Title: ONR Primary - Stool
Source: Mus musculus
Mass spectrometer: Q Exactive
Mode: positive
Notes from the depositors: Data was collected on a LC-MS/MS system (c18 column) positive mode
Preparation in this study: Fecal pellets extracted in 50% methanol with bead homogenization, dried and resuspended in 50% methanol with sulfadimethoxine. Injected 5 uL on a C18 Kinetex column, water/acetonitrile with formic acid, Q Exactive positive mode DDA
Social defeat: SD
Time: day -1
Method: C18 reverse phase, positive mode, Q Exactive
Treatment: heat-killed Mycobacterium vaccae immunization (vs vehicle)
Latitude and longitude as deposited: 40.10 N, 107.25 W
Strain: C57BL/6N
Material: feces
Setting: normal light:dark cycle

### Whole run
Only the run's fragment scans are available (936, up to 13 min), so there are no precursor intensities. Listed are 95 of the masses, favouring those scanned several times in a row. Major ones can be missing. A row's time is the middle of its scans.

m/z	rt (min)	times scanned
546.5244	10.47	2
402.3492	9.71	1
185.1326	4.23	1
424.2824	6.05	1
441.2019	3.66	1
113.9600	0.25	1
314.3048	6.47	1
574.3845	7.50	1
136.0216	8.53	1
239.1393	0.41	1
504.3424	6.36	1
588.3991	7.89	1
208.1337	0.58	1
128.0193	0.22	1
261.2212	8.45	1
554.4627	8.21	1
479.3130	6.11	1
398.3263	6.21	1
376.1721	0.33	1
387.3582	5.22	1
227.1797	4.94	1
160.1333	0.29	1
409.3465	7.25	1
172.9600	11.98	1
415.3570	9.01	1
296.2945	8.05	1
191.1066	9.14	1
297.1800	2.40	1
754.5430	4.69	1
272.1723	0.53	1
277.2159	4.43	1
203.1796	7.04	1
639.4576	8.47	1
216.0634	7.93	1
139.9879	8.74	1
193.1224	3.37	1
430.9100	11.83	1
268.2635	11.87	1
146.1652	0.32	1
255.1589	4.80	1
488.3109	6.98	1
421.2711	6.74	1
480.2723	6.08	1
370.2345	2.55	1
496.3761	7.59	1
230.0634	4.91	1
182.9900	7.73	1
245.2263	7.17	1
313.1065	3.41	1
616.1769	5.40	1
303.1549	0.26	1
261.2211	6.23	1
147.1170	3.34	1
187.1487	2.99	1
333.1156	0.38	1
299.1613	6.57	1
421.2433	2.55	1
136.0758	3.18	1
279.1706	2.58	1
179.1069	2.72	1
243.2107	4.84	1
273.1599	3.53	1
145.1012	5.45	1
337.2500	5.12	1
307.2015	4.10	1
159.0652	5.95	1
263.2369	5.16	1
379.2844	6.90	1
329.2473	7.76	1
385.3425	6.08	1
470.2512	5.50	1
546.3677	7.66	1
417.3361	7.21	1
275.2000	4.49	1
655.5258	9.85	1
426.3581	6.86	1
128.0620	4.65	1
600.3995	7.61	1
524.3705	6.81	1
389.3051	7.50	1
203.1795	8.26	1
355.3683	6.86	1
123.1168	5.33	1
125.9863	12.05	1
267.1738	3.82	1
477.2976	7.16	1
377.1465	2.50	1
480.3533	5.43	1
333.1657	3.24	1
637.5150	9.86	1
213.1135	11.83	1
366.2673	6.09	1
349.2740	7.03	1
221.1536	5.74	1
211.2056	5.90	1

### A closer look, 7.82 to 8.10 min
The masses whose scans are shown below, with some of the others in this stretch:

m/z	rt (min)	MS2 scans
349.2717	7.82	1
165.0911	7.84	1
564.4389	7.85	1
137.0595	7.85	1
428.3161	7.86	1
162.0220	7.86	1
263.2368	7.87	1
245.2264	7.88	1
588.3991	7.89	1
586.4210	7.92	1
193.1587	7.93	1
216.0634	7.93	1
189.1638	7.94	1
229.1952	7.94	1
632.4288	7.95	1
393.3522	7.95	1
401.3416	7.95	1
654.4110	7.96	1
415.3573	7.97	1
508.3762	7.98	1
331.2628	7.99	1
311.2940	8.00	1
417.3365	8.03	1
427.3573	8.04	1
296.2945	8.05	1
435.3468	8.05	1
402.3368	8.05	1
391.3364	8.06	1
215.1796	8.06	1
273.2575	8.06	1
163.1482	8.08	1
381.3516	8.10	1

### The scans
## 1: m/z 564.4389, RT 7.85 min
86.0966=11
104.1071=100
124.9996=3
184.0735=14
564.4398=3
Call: Fragment formulas: 184.0735 C5H15NO4P+, 104.1071 C5H14NO+, 86.0966 C5H12N+. Likely formula C30H62NO6P ([M+H]+, ion C30H63NO6P+).

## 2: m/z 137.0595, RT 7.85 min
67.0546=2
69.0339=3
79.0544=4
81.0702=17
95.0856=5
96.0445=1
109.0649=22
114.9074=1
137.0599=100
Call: Fragments: 109.0649 C7H9O+, 81.0702 C6H9+, 79.0544 C6H7+, 69.0339 C4H5O+. Ion formula C8H9O2+; adduct and structure open.

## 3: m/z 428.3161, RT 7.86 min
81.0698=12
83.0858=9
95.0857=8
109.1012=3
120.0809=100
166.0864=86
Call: Characteristic ions: 120.0809 phenylalanine immonium. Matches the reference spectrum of FA 18:2 amide of phenylalanine: C27H41NO3, ion [M+H]+. Double-bond position and branching are not determined.

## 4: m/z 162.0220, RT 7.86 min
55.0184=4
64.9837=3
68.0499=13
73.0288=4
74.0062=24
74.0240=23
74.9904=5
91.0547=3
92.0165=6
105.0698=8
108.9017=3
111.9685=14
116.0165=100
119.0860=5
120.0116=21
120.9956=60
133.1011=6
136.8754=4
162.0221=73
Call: Assigned product ions: 120.9956 C3H5O3S+, 116.0165 C4H6NOS+, 74.0062 C2H4NS+. Ion formula C5H8NO3S+; adduct and structure open.

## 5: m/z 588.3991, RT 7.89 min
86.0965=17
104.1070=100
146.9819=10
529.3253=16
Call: Fragment formulas: 529.3253 C26H51NaO7P+, 146.9819 C2H5NaO4P+, 104.1070 C5H14NO+, 86.0965 C5H12N+. A weak lead: LPC 21:0, C29H60NO7P, [M+Na]+.

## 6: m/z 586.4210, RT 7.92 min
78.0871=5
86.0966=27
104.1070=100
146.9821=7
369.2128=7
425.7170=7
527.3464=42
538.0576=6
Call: Elutes with scan 1, and the two masses fit one molecule, C30H62NO6P, as [M+H]+ there and [M+Na]+ here. Fragment formulas: 527.3464 C27H53NaO6P+, 146.9821 C2H5NaO4P+, 104.1070 C5H14NO+, 86.0966 C5H12N+. Probably LPC O-22:1, C30H62NO6P, as [M+Na]+.

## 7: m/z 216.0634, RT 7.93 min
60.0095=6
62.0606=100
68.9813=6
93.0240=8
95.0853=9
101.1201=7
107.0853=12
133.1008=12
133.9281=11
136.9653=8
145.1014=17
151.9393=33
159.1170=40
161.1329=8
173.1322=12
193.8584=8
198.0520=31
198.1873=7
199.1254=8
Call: Losses from the precursor: H2O to 198.0520. Fragments with one fitting formula: 107.0853 C8H11+, 62.0606 C2H8NO+.

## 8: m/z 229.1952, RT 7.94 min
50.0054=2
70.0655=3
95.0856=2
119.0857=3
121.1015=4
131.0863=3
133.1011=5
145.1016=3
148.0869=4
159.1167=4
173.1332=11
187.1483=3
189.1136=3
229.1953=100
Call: Fragments: 173.1332 C13H17+, 159.1167 C12H15+, 133.1011 C10H13+, 131.0863 C10H11+, 121.1015 C9H13+, 119.0857 C9H11+. The ion is best explained as C17H25+.

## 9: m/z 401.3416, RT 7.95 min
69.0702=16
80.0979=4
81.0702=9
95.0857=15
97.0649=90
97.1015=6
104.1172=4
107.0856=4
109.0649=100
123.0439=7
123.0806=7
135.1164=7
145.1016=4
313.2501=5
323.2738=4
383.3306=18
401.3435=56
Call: Fragments: 383.3306 C27H43O+, 109.0649 C7H9O+, 97.0649 C6H9O+, 69.0702 C5H9+. Ion formula C27H45O2+; adduct and structure open. Likely class: Steroids and steroid derivatives.

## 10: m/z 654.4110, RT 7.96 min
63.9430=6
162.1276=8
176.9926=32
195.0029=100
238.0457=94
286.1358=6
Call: Best ion formula, uncertain: C33H62NNaO8P+.
Possible structures for C33H62NO8P [M+Na]+ (probability):
- CCCC=CCCCCCCCC(=O)NCCOP(=O)(O)OCC(O)COC(=O)CCCCCCCC=CCCCCC (0.11)
- CCCCC=CCCCCCCCC(=O)NCCOP(=O)(O)OCC(O)COC(=O)CCCCCCCC=CCCCC (0.04)
- CCCCCC=CCC=CCCCCCCCCCC(=O)NCCOP(=O)(O)OCC(O)COC(=O)CCCCCCC (0.04)
- CCCCCCC=CCC=CCCCCCCCCCC(=O)NCCOP(=O)(O)OCC(O)COC(=O)CCCCCC (0.04)
- CCCCCC=CCC=CCCCCCCCCCCCCCC(=O)NCCOP(=O)(O)OCC(O)COC(=O)CCC (0.04)
- other (0.73)

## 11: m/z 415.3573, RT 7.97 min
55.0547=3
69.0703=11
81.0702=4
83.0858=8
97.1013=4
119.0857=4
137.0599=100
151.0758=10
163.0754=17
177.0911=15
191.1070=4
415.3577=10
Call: Fragment formulas: 163.0754 C10H11O2+, 137.0599 C8H9O2+. Ion formula C28H47O2+; adduct and structure open. Likely class: Prenol lipids.

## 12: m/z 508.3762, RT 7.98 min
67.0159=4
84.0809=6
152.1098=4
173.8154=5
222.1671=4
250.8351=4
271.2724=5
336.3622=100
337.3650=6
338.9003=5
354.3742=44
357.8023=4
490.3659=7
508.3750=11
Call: Assigned product ions: 490.3659 C26H53NO5P+, 354.3742 C23H48NO+, 336.3622 C23H46N+, 84.0809 C5H10N+. Best ion formula, uncertain: C26H55NO6P+.

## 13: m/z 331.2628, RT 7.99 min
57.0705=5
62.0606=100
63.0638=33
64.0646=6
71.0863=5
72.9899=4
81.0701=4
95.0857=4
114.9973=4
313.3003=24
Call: Best ion formula, uncertain: C22H35O2+. Another ion of the same compound would help confirm this. Some main peaks are unassigned, so the spectrum may be mixed.

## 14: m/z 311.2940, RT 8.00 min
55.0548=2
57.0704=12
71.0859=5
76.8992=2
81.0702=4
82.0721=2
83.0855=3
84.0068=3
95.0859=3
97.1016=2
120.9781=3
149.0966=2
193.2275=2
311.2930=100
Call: Assigned ions: 71.0859 C5H11+, 57.0704 C4H9+. Likely formula C20H38O2 ([M+H]+, ion C20H39O2+).
Possible structures (probability):
- oleyl acetate, CCCCCCCCC=CCCCCCCCCOC(C)=O as [M+H]+ (0.22)
- Vaccenyl acetate, CCCCCCC=CCCCCCCCCCCOC(C)=O as [M+H]+ (0.07)
- Glycol stearate, CCCCCCCCCCCCCCCCCC(=O)OCCO as [M+H-H2O]+ (0.04)
- other (0.67)

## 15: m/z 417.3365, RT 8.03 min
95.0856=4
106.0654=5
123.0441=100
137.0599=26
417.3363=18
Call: Peaks explained: 137.0599 C8H9O2+, 123.0441 C7H7O2+. Ion formula C27H45O3+; adduct and structure open.

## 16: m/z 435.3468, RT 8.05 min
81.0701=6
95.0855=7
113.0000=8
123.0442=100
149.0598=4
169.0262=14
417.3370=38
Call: Assigned ions: 417.3370 C27H45O3+, 123.0442 C7H7O2+. Ion formula C27H47O4+; adduct and structure open.

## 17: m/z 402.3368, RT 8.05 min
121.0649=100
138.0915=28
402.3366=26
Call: Fragment formulas: 138.0915 C8H12NO+, 121.0649 C8H9O+. Likely formula C26H43NO2 ([M+H]+, ion C26H44NO2+).

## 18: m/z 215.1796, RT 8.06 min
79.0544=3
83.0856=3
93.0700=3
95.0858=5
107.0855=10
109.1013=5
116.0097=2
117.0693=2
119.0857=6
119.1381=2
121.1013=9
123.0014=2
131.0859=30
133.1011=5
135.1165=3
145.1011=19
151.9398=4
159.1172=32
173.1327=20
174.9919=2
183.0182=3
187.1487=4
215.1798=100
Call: Assigned ions: 173.1327 C13H17+, 159.1172 C12H15+, 145.1011 C11H13+, 131.0859 C10H11+. Ion formula C16H23+; adduct and structure open.

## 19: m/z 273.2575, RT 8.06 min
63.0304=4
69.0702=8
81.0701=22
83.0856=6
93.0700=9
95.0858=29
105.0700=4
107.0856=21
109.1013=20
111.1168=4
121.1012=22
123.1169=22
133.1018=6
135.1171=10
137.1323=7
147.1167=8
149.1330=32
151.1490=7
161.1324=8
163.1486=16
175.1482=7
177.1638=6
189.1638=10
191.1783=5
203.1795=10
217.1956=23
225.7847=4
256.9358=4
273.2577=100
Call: Peaks explained: 217.1956 C16H25+, 149.1330 C11H17+, 121.1012 C9H13+, 95.0858 C7H11+. Ion formula C20H33+; adduct and structure open.

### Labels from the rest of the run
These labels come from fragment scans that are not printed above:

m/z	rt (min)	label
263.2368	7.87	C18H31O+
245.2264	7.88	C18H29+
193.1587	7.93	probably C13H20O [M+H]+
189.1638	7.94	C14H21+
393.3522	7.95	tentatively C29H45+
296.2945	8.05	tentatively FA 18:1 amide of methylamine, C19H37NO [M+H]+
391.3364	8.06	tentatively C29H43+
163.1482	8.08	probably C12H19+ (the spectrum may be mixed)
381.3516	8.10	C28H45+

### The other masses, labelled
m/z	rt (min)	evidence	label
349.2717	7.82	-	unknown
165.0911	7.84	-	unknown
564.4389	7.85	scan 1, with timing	probably [M+H]+ of the molecule that gives 586.4210 (likely LPC O-22:1)
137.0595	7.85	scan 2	C8H9O2+
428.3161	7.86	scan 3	putatively FA 18:2 amide of phenylalanine, C27H41NO3 [M+H]+
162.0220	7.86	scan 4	C5H8NO3S+
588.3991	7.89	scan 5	tentatively LPC 21:0, C29H60NO7P [M+Na]+
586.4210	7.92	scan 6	likely LPC O-22:1, C30H62NO6P [M+Na]+
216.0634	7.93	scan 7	unknown
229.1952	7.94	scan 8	C17H25+
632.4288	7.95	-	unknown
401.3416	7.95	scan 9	C27H45O2+
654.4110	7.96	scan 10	tentatively C33H62NNaO8P+
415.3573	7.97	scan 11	C28H47O2+
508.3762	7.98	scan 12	tentatively C26H55NO6P+
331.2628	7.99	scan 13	tentatively C22H35O2+ (the spectrum may be mixed)
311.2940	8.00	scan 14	probably C20H38O2 [M+H]+
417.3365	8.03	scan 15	C27H45O3+
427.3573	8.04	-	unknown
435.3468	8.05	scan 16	C27H47O4+
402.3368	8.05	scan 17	probably C26H43NO2 [M+H]+
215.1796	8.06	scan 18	C16H23+
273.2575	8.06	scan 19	C20H33+

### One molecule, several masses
- At 7.92 min, 2 masses probably come from one molecule, likely LPC O-22:1 (C30H62NO6P): 586.4210 [M+Na]+ and 564.4389 [M+H]+.